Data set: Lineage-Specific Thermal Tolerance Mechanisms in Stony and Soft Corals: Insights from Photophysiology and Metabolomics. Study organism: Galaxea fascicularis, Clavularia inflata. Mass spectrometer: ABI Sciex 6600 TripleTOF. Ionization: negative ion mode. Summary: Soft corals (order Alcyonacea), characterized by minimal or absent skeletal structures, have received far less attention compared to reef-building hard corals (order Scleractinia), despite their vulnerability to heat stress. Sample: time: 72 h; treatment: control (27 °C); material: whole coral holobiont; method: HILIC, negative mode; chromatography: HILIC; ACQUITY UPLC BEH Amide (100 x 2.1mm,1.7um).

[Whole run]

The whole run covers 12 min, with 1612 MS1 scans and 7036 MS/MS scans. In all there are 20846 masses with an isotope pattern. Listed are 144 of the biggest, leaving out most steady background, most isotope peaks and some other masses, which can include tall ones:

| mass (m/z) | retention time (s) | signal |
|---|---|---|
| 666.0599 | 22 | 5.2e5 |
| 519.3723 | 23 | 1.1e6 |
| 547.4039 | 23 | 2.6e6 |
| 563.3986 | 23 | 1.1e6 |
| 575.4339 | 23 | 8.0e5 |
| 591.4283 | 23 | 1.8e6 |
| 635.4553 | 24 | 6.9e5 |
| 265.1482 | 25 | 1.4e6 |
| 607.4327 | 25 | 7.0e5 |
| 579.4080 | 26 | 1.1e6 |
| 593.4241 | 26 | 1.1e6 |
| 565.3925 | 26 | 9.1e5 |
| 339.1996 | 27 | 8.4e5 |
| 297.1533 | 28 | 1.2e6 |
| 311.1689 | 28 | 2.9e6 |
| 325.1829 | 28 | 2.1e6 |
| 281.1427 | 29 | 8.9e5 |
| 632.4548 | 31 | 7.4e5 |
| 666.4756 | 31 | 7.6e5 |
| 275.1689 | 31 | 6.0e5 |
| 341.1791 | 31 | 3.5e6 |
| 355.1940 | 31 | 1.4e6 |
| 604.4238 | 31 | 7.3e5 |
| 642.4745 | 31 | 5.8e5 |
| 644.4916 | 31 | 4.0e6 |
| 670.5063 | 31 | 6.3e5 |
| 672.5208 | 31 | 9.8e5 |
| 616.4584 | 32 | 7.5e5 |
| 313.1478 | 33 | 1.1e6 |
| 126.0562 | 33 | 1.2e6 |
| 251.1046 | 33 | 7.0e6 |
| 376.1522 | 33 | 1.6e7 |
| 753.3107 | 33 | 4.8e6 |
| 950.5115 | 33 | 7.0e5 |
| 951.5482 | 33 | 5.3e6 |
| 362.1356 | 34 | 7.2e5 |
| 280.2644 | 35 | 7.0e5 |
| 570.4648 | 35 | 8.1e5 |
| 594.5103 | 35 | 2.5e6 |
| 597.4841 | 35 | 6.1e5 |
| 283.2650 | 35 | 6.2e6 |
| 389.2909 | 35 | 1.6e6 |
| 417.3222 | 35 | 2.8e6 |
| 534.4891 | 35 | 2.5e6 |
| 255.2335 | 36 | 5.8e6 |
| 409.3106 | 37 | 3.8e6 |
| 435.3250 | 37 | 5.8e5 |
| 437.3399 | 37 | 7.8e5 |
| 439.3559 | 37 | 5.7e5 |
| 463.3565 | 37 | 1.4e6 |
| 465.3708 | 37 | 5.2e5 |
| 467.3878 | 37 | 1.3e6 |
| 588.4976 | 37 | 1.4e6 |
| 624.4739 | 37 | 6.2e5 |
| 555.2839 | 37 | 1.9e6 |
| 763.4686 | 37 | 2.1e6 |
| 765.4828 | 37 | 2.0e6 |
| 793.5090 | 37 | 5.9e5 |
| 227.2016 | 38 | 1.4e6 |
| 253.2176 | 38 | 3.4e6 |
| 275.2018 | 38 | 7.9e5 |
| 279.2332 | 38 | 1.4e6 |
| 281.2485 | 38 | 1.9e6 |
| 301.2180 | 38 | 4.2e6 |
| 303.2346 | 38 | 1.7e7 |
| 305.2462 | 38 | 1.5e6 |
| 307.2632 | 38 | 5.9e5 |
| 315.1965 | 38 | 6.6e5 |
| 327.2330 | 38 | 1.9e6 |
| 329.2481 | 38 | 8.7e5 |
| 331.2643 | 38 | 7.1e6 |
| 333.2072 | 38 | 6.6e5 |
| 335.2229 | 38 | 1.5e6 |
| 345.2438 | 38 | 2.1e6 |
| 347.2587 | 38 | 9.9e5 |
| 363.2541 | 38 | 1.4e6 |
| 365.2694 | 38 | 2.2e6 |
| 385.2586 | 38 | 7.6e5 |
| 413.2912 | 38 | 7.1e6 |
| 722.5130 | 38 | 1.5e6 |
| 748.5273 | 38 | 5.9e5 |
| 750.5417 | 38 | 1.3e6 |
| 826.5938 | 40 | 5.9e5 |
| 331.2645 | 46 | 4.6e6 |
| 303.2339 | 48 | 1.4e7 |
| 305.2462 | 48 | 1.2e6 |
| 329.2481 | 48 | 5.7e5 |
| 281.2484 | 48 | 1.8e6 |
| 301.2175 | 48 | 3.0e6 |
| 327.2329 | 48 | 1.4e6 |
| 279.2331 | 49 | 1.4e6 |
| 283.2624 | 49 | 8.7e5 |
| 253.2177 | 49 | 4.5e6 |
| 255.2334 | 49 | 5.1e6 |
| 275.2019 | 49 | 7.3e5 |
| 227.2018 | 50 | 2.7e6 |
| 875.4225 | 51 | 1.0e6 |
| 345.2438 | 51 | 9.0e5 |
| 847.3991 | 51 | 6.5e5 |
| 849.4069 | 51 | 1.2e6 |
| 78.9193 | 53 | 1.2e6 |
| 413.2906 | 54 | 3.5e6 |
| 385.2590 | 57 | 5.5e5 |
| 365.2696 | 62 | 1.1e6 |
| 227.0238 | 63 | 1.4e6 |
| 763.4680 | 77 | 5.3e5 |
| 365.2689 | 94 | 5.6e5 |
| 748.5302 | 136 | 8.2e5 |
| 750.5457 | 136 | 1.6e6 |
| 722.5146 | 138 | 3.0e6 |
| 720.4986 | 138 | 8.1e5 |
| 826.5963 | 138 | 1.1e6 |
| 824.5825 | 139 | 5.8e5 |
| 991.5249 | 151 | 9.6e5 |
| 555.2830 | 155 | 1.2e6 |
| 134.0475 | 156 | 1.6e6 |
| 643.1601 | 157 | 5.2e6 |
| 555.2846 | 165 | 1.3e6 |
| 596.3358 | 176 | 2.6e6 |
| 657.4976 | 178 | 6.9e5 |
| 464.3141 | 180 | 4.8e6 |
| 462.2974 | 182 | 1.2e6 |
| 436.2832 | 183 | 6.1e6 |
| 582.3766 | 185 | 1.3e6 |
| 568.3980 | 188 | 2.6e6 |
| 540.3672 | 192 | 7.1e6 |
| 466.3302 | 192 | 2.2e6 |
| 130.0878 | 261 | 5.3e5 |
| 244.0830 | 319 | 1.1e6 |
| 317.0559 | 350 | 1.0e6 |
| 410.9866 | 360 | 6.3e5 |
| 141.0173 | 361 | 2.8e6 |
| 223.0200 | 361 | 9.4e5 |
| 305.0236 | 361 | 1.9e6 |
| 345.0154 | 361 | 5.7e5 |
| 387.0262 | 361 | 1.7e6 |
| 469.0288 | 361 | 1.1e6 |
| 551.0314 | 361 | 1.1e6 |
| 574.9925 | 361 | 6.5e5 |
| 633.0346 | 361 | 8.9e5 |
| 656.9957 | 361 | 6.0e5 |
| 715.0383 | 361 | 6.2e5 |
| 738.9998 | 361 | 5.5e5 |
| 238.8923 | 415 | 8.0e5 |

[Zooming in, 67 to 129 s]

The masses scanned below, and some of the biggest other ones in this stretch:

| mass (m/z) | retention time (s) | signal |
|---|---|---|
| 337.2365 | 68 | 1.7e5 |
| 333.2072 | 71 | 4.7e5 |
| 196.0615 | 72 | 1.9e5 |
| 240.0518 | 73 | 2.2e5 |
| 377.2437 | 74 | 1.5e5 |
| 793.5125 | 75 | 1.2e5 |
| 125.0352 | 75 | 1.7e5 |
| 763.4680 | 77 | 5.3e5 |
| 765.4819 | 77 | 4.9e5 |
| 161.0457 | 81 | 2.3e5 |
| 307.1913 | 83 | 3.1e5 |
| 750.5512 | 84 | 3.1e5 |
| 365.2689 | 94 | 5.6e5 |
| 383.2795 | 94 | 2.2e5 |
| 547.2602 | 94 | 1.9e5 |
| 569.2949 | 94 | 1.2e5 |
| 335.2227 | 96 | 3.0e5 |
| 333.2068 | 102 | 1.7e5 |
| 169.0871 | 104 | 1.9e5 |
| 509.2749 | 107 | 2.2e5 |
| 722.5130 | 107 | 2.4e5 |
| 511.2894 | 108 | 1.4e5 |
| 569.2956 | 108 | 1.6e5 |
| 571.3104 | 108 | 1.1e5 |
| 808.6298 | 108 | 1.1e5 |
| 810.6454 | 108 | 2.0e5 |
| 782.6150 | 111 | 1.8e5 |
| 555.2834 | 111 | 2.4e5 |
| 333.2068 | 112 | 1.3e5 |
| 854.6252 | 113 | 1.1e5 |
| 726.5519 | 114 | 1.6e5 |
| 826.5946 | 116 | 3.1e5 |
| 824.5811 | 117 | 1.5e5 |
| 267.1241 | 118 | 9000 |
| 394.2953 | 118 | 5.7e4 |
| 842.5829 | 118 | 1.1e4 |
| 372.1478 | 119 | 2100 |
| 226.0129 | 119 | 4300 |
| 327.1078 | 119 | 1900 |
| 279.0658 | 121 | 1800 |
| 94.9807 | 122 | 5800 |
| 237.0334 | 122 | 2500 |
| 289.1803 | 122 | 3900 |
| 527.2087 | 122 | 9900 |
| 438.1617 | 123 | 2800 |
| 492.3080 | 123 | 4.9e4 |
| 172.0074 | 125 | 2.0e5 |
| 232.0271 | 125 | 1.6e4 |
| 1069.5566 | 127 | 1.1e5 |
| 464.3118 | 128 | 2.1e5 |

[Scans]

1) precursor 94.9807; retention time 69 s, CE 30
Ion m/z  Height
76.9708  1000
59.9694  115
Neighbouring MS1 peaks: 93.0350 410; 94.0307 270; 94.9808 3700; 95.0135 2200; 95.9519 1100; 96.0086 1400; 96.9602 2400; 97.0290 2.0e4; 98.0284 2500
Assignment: Ion formula CH3O3S-; adduct and structure open.
Candidates for CH4O3S [M-H]-, with the chance of each: Methanesulfonic acid, CS(=O)(=O)O: 0.06; hydroxymethanesulfinic acid, O=S(O)CO: 0.04; sulfanylmethanetriol, OC(O)(O)S: 0.03; other: 0.87
Annotated peaks: 76.9708 CHO2S-

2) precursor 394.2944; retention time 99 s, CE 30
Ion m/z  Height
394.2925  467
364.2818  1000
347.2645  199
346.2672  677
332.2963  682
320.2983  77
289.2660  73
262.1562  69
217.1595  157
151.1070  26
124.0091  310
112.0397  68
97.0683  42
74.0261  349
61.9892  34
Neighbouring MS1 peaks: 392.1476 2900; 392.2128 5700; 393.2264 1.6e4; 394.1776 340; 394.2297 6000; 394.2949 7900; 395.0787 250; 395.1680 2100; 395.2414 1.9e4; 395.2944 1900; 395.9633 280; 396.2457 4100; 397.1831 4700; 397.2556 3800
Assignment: Best ion formula, uncertain: C23H40NO4-. This scan alone may not settle the call.

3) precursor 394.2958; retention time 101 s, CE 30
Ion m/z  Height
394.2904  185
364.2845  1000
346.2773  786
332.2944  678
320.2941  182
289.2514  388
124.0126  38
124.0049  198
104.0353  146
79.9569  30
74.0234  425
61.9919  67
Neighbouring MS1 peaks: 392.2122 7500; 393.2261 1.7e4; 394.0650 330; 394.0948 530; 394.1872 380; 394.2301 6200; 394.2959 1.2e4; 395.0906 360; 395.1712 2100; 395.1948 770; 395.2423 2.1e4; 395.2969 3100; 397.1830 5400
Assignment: Likely formula C23H41NO4 ([M-H]-, ion C23H40NO4-). This scan alone may not settle the call.
Annotated peaks: 104.0353 C3H6NO3-; 320.2941 C21H38NO-; 332.2944 C22H38NO-; 364.2845 C22H38NO3-

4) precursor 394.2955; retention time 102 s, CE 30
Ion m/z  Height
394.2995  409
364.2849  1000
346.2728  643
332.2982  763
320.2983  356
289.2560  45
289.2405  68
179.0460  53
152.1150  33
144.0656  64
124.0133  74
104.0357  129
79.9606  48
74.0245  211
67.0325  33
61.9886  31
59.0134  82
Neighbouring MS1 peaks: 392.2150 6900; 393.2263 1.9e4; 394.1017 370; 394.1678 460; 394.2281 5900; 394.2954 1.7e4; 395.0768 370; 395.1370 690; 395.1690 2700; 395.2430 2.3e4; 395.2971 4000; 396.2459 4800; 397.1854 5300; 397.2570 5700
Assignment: Best ion formula, uncertain: C23H40NO4-. This scan alone may not settle the call.

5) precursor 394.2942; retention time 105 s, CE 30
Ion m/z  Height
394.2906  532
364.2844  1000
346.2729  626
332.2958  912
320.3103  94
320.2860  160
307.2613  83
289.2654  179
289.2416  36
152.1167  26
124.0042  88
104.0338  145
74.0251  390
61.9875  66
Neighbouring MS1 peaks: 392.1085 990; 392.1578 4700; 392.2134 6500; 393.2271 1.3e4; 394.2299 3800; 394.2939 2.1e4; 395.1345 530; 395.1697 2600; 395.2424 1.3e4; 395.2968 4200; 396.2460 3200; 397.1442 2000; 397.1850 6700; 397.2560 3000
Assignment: Neutral losses: CH2O to 364.2844. Small ions: 74.0251 C2H4NO2-. Possible markers: 74.0251 (glycinate).

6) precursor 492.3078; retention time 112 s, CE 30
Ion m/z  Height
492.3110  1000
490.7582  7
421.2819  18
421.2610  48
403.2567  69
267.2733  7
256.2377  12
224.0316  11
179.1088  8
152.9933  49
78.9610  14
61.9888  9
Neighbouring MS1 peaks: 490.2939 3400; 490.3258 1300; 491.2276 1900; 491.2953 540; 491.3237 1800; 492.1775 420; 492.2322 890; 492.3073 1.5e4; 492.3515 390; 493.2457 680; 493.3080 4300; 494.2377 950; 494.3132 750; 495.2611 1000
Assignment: Best ion formula, uncertain: C24H47NO7P-. This scan alone may not settle the call.

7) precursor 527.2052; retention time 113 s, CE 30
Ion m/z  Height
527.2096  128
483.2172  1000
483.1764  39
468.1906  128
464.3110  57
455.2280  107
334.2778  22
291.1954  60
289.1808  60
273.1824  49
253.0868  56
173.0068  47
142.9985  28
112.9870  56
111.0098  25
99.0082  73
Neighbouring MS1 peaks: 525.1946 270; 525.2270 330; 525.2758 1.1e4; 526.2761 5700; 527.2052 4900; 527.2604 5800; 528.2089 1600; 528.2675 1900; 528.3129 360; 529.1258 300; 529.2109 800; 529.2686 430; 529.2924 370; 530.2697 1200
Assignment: Neutral losses: CO2 to 483.2172. Small ions: 99.0082 C4H3O3-. The spectrum may be mixed.

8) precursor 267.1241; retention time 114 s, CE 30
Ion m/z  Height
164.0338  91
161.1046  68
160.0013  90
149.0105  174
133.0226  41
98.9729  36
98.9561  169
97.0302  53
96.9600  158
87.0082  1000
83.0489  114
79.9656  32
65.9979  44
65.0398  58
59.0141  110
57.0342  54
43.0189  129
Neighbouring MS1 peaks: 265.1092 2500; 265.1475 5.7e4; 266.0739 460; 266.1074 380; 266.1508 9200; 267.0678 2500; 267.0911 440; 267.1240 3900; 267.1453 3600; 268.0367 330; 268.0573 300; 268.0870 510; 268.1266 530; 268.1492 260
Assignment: Ion formula C14H19O5-; adduct and structure open. Another ion of the same compound would help confirm this.
Annotated peaks: 43.0189 C2H3O-; 57.0342 C3H5O-; 59.0141 C2H3O2-; 65.0398 C5H5-; 87.0082 C3H3O3-; 97.0302 C5H5O2-

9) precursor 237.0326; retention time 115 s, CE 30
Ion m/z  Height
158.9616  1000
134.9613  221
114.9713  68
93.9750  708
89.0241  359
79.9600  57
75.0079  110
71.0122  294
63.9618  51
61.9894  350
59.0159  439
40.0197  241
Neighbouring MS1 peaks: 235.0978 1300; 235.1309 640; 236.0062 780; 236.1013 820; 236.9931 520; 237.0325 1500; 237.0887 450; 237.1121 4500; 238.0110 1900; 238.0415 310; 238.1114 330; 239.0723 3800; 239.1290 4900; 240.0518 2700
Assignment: Small ions: 40.0197 C2H2N-. The spectrum may be mixed.

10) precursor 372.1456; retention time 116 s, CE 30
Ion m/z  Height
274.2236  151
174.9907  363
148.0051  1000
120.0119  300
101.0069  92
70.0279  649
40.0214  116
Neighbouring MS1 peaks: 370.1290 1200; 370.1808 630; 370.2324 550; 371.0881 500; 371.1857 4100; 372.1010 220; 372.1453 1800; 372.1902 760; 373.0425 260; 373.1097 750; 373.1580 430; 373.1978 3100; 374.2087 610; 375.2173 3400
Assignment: Best ion formula, uncertain: C20H22NO6-. Another ion of the same compound would help confirm this.

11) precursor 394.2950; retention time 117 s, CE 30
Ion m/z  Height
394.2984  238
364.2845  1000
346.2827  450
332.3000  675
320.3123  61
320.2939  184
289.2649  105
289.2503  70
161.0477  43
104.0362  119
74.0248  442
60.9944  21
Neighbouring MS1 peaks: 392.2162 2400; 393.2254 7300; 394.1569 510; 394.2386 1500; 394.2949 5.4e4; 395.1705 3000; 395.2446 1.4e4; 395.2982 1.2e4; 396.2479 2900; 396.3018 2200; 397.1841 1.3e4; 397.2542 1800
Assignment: Neutral losses: CH2O to 364.2845, C2H2O3 to 320.2939. Small ions: 74.0248 C2H4NO2-. Possible markers: 74.0248 (glycinate).

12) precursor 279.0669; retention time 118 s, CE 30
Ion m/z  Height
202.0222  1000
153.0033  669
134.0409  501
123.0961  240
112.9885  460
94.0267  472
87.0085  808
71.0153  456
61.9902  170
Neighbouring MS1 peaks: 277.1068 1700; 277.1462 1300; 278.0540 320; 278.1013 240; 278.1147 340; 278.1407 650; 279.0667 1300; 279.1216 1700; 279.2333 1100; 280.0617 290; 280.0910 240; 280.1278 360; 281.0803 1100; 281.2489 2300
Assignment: Best ion formula, uncertain: C9H15N2O6S-. This scan alone may not settle the call. The spectrum may be mixed.
Annotated peaks: 87.0085 C3H3O3-; 112.9885 C4HO4-; 202.0222 C6H6N2O6-•

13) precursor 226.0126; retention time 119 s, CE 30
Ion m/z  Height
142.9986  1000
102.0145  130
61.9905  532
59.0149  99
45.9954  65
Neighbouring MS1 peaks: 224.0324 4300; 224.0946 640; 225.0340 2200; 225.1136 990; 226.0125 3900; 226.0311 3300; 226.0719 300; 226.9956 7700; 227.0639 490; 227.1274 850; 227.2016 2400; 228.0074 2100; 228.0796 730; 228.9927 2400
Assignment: Best ion formula, uncertain: C6H9ClNO6-. The spectrum may be mixed.
Annotated peaks: 142.9986 C5H3O5-

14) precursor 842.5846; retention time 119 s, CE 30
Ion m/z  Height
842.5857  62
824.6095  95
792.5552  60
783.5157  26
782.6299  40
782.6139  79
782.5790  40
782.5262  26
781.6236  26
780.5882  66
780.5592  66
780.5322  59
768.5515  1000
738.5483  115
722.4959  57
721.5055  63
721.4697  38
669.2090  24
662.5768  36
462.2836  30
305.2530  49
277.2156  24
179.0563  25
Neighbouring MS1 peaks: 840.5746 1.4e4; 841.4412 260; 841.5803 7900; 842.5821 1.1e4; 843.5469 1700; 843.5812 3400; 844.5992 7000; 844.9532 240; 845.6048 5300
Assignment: Probably PC 36:4, C44H80NO8P, as [M+CH3COO]-. The selected precursor is its M+2 isotope peak.

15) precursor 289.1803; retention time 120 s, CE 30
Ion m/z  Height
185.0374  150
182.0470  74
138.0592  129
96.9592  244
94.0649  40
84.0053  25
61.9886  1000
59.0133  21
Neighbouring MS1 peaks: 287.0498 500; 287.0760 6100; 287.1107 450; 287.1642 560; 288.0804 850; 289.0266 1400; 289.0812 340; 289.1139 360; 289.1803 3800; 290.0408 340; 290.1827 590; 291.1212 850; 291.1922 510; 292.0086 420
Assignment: Best ion formula, uncertain: C18H25O3-. Another ion of the same compound would help confirm this. Some main peaks are unassigned, so the spectrum may be mixed.

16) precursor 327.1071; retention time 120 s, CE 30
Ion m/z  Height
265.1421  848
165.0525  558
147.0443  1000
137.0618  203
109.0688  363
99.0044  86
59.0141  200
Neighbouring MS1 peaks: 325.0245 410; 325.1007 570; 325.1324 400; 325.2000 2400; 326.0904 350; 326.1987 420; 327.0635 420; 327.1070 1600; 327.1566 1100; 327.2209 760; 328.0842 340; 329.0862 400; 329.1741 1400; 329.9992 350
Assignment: Neutral losses: C6H12O6 to 147.0443. Small ions: 59.0141 C2H3O2-. The spectrum may be mixed.

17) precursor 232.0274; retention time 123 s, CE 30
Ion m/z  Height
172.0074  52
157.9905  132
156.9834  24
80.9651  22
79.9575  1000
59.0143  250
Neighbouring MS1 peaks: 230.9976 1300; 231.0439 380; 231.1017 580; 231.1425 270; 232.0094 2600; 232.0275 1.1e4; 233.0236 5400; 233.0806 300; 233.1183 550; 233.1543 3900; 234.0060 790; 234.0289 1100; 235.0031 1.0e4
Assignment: Ranked ion formulas (unconfirmed): C8H10NO5S- 0.64. Top candidate: [M-H]- of C8H11NO5S. Under C8H10NO5S-: assigned ions: 172.0074 C6H6NO3S-, 59.0143 C2H3O2-.

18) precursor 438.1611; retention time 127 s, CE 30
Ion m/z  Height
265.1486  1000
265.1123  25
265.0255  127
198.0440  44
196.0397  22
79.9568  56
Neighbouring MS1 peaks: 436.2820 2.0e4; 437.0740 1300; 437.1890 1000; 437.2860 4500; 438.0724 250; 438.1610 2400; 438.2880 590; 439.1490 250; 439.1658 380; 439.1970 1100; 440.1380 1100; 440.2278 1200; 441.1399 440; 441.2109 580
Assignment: Ranked ion formulas (unconfirmed): C21H28NO7S- 0.09.

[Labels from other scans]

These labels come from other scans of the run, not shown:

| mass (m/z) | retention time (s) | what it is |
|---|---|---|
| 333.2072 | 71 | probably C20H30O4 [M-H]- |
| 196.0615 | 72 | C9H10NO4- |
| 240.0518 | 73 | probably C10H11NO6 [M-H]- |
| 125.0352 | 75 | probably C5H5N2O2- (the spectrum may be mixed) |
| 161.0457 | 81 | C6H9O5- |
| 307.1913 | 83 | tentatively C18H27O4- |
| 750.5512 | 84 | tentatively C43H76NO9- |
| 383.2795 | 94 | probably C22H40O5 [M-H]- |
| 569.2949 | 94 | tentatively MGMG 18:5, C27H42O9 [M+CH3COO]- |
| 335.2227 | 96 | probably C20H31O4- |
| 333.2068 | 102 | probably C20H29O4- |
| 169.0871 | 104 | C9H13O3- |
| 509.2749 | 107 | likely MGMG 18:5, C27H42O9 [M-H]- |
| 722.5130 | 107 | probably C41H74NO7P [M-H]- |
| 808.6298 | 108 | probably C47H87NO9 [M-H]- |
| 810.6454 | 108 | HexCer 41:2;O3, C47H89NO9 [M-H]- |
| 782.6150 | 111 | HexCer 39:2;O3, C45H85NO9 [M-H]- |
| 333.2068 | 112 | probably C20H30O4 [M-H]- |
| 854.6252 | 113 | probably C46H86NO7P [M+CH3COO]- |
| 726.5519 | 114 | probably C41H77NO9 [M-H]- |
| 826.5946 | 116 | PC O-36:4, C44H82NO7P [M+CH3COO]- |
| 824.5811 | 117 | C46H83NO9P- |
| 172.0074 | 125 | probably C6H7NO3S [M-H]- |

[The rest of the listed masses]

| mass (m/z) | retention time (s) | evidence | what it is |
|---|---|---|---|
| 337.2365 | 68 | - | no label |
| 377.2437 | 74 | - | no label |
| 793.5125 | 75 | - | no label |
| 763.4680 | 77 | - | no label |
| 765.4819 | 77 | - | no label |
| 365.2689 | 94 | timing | probably [M-H-H2O]- of the molecule that gives 383.2795 (C22H40O5) |
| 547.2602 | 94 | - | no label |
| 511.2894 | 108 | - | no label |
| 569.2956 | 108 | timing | probably [M+CH3COO]- of the molecule that gives 509.2749 (likely MGMG 18:5) |
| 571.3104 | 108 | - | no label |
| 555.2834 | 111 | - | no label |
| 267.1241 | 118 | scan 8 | probably C14H19O5- |
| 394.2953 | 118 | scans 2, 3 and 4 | probably C23H41NO4 [M-H]- |
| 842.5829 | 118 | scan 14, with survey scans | probably an isotope peak of 840.5804 |
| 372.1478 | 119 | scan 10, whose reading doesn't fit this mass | no label |
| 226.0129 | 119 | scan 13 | tentatively C6H9ClNO6- (the spectrum may be mixed) |
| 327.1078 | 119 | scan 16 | no label |
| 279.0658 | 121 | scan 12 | tentatively C9H15N2O6S- (the spectrum may be mixed) |
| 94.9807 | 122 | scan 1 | CH3O3S- |
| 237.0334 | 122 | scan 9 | no label |
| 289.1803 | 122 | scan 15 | tentatively C18H25O3- (the spectrum may be mixed) |
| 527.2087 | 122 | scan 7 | no label |
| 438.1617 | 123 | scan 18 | no label |
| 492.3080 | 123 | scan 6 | tentatively C24H47NO7P- |
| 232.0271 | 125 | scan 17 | no label |
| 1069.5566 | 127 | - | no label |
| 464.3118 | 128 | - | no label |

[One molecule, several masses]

- At 94 s, 2 masses probably come from one molecule, C22H40O5: 383.2795 [M-H]- and 365.2689 [M-H-H2O]-.
- At 107 s, 2 masses probably come from one molecule, likely MGMG 18:5 (C27H42O9): 509.2749 [M-H]- and 569.2956 [M+CH3COO]-.